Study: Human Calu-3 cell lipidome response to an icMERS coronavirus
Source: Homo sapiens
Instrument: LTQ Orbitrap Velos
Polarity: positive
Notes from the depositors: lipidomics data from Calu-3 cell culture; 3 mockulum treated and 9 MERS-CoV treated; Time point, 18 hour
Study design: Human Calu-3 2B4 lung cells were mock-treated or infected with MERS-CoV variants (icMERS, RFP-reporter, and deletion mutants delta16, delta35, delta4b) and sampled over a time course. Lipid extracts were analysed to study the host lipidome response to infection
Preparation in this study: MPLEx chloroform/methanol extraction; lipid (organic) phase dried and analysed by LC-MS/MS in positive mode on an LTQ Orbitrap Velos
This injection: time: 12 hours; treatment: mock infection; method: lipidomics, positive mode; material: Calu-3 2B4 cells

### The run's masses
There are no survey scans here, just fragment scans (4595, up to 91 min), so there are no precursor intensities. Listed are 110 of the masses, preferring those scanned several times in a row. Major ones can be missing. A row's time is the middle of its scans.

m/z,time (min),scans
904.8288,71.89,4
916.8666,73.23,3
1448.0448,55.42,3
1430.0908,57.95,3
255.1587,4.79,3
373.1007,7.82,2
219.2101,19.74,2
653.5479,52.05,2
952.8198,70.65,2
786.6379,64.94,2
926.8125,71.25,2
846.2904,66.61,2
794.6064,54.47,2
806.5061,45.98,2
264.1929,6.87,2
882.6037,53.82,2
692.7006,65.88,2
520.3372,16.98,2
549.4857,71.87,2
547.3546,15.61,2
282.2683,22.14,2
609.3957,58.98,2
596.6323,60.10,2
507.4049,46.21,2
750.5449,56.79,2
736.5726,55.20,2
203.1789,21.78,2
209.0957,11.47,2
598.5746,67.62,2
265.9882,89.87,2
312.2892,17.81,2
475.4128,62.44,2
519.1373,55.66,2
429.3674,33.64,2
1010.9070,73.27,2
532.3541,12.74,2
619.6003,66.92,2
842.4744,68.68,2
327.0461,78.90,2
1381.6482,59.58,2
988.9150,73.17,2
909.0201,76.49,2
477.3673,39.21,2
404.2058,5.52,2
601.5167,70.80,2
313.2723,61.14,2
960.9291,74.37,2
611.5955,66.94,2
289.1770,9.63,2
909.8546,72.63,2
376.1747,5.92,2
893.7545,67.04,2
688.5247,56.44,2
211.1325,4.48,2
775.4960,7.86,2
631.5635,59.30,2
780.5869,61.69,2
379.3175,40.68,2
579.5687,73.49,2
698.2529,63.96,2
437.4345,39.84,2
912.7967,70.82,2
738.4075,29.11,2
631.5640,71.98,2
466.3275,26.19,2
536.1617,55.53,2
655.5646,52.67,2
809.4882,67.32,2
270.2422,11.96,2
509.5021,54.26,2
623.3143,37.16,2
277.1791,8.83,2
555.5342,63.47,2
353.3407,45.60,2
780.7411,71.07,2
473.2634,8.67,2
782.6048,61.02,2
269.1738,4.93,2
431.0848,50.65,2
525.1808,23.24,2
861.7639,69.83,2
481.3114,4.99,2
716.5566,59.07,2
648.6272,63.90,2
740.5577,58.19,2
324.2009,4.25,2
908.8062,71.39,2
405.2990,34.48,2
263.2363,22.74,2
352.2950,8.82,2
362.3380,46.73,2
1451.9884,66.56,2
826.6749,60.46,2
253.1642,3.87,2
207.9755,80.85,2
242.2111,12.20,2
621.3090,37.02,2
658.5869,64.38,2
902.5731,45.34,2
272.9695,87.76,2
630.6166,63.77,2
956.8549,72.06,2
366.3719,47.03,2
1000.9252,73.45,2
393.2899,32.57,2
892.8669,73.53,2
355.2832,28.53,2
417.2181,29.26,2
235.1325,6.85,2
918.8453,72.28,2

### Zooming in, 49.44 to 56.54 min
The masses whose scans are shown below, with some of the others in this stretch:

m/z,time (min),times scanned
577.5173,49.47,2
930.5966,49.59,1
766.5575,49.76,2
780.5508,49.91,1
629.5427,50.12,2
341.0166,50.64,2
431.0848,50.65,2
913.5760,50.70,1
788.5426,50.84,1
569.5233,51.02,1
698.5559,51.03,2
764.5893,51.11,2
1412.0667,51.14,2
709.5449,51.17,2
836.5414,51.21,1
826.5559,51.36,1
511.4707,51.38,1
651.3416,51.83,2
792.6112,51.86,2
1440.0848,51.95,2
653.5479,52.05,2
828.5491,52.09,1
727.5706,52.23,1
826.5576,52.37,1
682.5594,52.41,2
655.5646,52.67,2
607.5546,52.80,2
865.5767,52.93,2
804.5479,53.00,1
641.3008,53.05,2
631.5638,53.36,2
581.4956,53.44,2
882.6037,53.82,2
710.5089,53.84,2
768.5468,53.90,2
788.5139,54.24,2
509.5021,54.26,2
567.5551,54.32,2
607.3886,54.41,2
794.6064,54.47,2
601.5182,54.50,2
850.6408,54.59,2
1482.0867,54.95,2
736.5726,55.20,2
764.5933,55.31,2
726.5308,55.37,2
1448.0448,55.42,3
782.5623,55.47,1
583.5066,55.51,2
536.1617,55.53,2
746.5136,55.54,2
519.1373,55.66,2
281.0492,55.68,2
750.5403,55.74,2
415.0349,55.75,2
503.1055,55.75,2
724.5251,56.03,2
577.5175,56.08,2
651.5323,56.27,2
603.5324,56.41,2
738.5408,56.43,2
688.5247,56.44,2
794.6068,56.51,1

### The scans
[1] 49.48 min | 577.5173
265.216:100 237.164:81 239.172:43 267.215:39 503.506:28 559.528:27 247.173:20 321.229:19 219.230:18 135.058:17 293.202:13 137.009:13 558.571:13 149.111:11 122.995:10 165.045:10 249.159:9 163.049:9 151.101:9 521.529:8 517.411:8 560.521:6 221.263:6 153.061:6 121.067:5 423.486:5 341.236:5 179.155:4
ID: Best ion formula, uncertain: C37H69O4+.

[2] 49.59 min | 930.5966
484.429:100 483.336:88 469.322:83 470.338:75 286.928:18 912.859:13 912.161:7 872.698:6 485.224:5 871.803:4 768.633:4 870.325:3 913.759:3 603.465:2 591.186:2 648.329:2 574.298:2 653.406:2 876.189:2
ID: Best ion formula, uncertain: C49H87NO13P+. The selected precursor is its M+2 isotope peak.

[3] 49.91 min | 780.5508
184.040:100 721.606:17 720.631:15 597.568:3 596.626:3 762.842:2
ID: C44H79NO8P+; most likely C44H78NO8P as [M+H]+. No structure assigned. Likely class: Glycerophospholipids.
Annotated peaks:
- 184.040 = C11H6NO2+

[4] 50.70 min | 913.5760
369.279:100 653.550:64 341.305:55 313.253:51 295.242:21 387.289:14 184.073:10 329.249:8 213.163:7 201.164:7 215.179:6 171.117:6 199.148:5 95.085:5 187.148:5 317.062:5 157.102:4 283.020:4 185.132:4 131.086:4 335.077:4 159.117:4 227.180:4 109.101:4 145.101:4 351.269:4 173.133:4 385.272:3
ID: C49H86O13P+; most likely C49H85O13P as [M+H]+. No structure assigned. Likely class: Glycerophospholipids.
Annotated peaks:
- 95.085 = C7H11+
- 131.086 = C10H11+
- 157.102 = C12H13+
- 171.117 = C13H15+
- 185.132 = C14H17+
- 187.148 = C14H19+
- 199.148 = C15H19+
- 201.164 = C15H21+
- 213.163 = C16H21+
- 215.179 = C16H23+
- 295.242 = C22H31+
- 313.253 = C22H33O+
- 329.249 = C22H33O2+
- 335.077 = C16H15O8+
- 341.305 = C21H41O3+
- 369.279 = C25H37O2+
- 387.289 = C25H39O3+

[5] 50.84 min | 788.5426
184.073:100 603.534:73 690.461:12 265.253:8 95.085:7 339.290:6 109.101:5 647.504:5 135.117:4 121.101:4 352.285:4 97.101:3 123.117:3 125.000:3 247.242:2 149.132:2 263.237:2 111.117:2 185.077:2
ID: [M+H]+ of PS 36:2, C42H78NO10P (rule-based lipid annotation).
Annotated peaks:
- 95.085 = C7H11+
- 109.101 = C8H13+
- 135.117 = C10H15+
- 265.253 = C18H33O+
- 339.290 = C21H39O3+
- 603.534 = C39H71O4+
- 647.504 = C36H72O7P+
- 690.461 = C40H67O7P+•

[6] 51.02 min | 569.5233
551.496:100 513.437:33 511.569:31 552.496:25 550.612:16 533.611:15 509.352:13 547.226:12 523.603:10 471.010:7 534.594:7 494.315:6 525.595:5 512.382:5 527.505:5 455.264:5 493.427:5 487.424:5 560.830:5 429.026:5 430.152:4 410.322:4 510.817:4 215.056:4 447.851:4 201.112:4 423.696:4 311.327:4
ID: Best ion formula, uncertain: C34H69N2O4+.

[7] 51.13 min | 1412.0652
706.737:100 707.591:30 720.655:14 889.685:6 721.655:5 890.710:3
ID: Best ion formula, uncertain: C76H153N2O16P2+. Another ion of the same compound would help confirm this. Some main peaks are unassigned, so the spectrum may be mixed.

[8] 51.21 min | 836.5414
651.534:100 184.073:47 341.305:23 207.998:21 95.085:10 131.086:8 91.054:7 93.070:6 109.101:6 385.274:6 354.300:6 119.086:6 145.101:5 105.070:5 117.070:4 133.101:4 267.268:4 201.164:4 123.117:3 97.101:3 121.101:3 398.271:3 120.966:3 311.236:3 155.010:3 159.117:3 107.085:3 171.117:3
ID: Lipid: PS 40:6 (C46H78NO10P, [M+H]+).
Annotated peaks:
- 91.054 = C7H7+
- 93.070 = C7H9+
- 95.085 = C7H11+
- 105.070 = C8H9+
- 109.101 = C8H13+
- 117.070 = C9H9+
- 119.086 = C9H11+
- 131.086 = C10H11+
- 145.101 = C11H13+
- 341.305 = C21H41O3+
- 354.300 = C21H40NO3+
- 385.274 = C25H37O3+

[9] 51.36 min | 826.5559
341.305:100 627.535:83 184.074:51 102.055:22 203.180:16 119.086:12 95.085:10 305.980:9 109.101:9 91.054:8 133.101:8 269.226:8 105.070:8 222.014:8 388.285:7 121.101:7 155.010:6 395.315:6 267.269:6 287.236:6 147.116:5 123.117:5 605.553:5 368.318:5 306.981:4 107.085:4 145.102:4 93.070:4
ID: C45H81NO10P+; most likely C45H80NO10P as [M+H]+. No structure assigned. Likely class: Glycerophospholipids.
Ranked candidates for C45H80NO10P [M+H]+:
- CCCCCC=CCC=CCC=CCC=CCCCC(=O)OC(COC(=O)CCCCCCCCCCCCCCCCC)COP(=O)(O)OCCNCC(=O)O 0.24
- other 0.76
Annotated peaks:
- 91.054 = C7H7+
- 95.085 = C7H11+
- 102.055 = C4H8NO2+
- 105.070 = C8H9+
- 107.085 = C8H11+
- 109.101 = C8H13+
- 119.086 = C9H11+
- 121.101 = C9H13+
- 123.117 = C9H15+
- 133.101 = C10H13+
- 147.116 = C11H15+
- 155.010 = C3H8O5P+
- 184.074 = C5H15NO4P+
- 203.180 = C15H23+
- 267.269 = C18H35O+
- 269.226 = C20H29+
- 341.305 = C21H41O3+
- 388.285 = C24H38NO3+
- 395.315 = C24H43O4+
- 627.535 = C41H71O4+

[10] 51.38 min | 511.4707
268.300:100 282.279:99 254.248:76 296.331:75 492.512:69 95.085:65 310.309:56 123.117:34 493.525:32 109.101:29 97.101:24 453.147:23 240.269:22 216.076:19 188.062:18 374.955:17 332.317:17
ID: Best ion formula, uncertain: C32H63O4+. This scan alone may not settle the call.

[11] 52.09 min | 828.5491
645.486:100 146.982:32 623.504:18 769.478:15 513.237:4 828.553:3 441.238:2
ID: C46H80NNaO8P+; most likely C46H80NO8P as [M+Na]+. No structure assigned. Likely class: Glycerophospholipids.
Annotated peaks:
- 146.982 = C2H5NaO4P+
- 513.237 = C27H39NaO6P+
- 769.478 = C43H71NaO8P+ (loss of C3H9N)
- 828.553 = C46H80NNaO8P+ precursor

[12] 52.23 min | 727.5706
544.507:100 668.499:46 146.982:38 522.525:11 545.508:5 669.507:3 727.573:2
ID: C39H81N2NaO6P+; most likely C39H81N2O6P as [M+Na]+. No structure assigned. Likely class: Sphingolipids.
Annotated peaks:
- 146.982 = C2H5NaO4P+
- 522.525 = C34H68NO2+
- 544.507 = C34H67NNaO2+
- 668.499 = C36H72NNaO6P+ (loss of C3H9N)
- 727.573 = C39H81N2NaO6P+ precursor

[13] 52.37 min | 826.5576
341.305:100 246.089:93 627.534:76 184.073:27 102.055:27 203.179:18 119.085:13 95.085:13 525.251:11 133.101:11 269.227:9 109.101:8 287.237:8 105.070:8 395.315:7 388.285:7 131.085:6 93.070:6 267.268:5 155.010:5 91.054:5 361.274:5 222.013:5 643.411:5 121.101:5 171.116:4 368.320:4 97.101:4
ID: C45H81NO10P+; most likely C45H80NO10P as [M+H]+. No structure assigned. Likely class: Glycerophospholipids.
Ranked candidates for C45H80NO10P [M+H]+:
- CCCCCC=CCC=CCC=CCC=CCCCC(=O)OC(COC(=O)CCCCCCCCCCCCCCCCC)COP(=O)(O)OCCNCC(=O)O 0.24
- other 0.76
Annotated peaks:
- 91.054 = C7H7+
- 93.070 = C7H9+
- 95.085 = C7H11+
- 97.101 = C7H13+
- 102.055 = C4H8NO2+
- 105.070 = C8H9+
- 109.101 = C8H13+
- 119.085 = C9H11+
- 121.101 = C9H13+
- 131.085 = C10H11+
- 133.101 = C10H13+
- 155.010 = C3H8O5P+
- 171.116 = C13H15+
- 184.073 = C5H15NO4P+
- 203.179 = C15H23+
- 246.089 = C10H17NO4P+
- 267.268 = C18H35O+
- 269.227 = C20H29+
- 287.237 = C20H31O+
- 341.305 = C21H41O3+
- 361.274 = C23H37O3+
- 388.285 = C24H38NO3+
- 395.315 = C24H43O4+
- 525.251 = C26H40NO8P+•
- 627.534 = C41H71O4+

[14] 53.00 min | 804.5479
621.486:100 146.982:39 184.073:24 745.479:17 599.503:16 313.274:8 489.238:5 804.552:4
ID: C44H80NNaO8P+; most likely C44H80NO8P as [M+Na]+. No structure assigned. Likely class: Glycerophospholipids.
Annotated peaks:
- 146.982 = C2H5NaO4P+
- 313.274 = C19H37O3+
- 489.238 = C25H39NaO6P+
- 745.479 = C41H71NaO8P+ (loss of C3H9N)
- 804.552 = C44H80NNaO8P+ precursor

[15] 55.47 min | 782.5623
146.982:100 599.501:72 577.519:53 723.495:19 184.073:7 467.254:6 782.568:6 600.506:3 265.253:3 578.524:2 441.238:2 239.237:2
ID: Lipid PC 34:1 (C42H82NO8P, [M+Na]+); chains and positions are not fixed.
Annotated peaks:
- 146.982 = C2H5NaO4P+
- 467.254 = C23H41NaO6P+
- 723.495 = C39H73NaO8P+ (loss of C3H9N)
- 782.568 = C42H82NNaO8P+ precursor

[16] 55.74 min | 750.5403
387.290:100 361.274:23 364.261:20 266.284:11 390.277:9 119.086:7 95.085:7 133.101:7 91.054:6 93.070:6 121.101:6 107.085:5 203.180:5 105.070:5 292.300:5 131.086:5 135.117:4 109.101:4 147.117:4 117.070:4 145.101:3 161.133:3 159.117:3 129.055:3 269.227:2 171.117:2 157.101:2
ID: The ion is C43H77NO7P+. Likely class: Glycerophospholipids.
Annotated peaks:
- 91.054 = C7H7+
- 93.070 = C7H9+
- 95.085 = C7H11+
- 105.070 = C8H9+
- 107.085 = C8H11+
- 119.086 = C9H11+
- 121.101 = C9H13+
- 131.086 = C10H11+
- 133.101 = C10H13+
- 203.180 = C15H23+
- 266.284 = C18H36N+
- 292.300 = C20H38N+
- 361.274 = C23H37O3+
- 364.261 = C18H39NO4P+
- 387.290 = C25H39O3+
- 390.277 = C20H41NO4P+

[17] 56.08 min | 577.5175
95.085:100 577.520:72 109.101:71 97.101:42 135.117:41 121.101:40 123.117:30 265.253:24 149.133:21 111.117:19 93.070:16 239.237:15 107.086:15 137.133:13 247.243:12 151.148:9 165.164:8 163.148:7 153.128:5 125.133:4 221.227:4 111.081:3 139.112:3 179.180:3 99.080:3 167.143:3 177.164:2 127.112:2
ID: The ion is C37H69O4+. Likely class: Glycerolipids.
Annotated peaks:
- 93.070 = C7H9+
- 95.085 = C7H11+
- 97.101 = C7H13+
- 107.086 = C8H11+
- 109.101 = C8H13+
- 111.117 = C8H15+
- 121.101 = C9H13+
- 123.117 = C9H15+
- 135.117 = C10H15+
- 137.133 = C10H17+
- 149.133 = C11H17+
- 151.148 = C11H19+
- 153.128 = C10H17O+
- 163.148 = C12H19+
- 165.164 = C12H21+
- 239.237 = C16H31O+
- 247.243 = C18H31+
- 265.253 = C18H33O+
- 577.520 = C37H69O4+ precursor

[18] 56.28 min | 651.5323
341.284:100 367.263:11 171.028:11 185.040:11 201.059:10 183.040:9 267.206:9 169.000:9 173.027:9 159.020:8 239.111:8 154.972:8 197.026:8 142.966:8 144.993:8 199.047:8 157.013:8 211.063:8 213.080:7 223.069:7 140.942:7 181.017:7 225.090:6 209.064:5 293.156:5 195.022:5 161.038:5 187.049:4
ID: C43H71O4+; most likely C43H72O5 as [M+H-H2O]+. No structure assigned. This scan alone may not settle the call.
Annotated peaks:
- 341.284 = C24H37O+
- 367.263 = C25H35O2+

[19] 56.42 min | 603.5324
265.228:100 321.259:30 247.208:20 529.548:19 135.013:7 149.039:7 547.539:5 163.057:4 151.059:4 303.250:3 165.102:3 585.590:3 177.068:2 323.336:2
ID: The ion is C39H71O4+. This scan alone may not settle the call.

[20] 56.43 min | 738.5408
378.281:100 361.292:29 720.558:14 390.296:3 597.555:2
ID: Best ion formula, uncertain: C42H77NO7P+. This scan alone may not settle the call.
Annotated peaks:
- 378.281 = C26H36NO+

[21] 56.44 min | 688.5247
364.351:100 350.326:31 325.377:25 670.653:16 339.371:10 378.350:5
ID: The ion is C38H75NO7P+. This scan alone may not settle the call. Some main peaks are unassigned, so the spectrum may be mixed.

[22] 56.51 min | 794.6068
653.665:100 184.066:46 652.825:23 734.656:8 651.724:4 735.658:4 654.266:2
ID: Best ion formula, uncertain: C46H85NO7P+. This scan alone may not settle the call. Some main peaks are unassigned, so the spectrum may be mixed.

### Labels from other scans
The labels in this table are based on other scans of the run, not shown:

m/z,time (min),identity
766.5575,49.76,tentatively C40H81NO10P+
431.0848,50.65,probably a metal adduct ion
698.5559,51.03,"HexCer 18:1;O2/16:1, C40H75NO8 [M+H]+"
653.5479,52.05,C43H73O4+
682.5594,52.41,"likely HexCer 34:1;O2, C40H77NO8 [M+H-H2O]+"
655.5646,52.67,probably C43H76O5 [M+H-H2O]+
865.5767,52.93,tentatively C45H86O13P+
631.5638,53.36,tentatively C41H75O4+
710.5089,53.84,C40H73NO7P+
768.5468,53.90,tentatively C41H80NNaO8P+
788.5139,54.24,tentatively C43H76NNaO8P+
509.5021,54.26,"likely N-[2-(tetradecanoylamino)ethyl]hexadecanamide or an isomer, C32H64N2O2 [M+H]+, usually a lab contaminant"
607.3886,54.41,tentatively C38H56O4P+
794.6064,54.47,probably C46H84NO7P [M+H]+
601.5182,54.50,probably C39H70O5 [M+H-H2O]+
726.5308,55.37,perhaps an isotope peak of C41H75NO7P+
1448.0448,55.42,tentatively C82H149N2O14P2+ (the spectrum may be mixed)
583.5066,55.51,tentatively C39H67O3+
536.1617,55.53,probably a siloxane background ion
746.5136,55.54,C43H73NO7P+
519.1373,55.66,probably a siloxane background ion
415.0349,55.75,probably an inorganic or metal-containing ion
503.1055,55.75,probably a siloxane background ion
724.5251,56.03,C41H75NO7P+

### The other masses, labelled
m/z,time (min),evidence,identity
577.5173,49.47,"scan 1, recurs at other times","tentatively C37H69O4+ (perhaps background, or a peak's tail)"
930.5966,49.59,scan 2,perhaps an isotope peak of C49H87NO13P+
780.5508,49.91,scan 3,probably C44H78NO8P [M+H]+
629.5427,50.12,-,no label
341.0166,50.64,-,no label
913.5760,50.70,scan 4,probably C49H85O13P [M+H]+
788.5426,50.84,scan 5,"PS 36:2, C42H78NO10P [M+H]+"
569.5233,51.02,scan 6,tentatively C34H69N2O4+
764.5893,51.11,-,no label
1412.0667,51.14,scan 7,tentatively C76H153N2O16P2+ (the spectrum may be mixed)
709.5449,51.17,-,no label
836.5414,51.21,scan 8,"PS 40:6, C46H78NO10P [M+H]+"
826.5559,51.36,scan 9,probably C45H80NO10P [M+H]+
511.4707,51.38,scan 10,tentatively C32H63O4+
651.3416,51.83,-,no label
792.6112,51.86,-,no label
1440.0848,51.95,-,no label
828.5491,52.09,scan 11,probably C46H80NO8P [M+Na]+
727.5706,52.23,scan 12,probably C39H81N2O6P [M+Na]+
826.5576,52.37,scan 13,probably C45H80NO10P [M+H]+
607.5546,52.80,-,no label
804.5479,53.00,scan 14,probably C44H80NO8P [M+Na]+
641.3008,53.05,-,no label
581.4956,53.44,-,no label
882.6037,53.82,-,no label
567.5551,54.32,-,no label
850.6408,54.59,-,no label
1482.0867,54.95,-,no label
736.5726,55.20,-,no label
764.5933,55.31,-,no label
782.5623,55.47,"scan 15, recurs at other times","PC 34:1, C42H82NO8P [M+Na]+ (perhaps background, or a peak's tail)"
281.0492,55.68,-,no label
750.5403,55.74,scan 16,C43H77NO7P+
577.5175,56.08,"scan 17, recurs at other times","C37H69O4+ (perhaps background, or a peak's tail)"
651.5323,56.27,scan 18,probably C43H72O5 [M+H-H2O]+
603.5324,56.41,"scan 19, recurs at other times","probably C39H71O4+ (perhaps background, or a peak's tail)"
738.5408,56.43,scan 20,tentatively C42H77NO7P+
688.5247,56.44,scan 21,probably C38H75NO7P+ (the spectrum may be mixed)
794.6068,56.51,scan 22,tentatively C46H85NO7P+ (the spectrum may be mixed)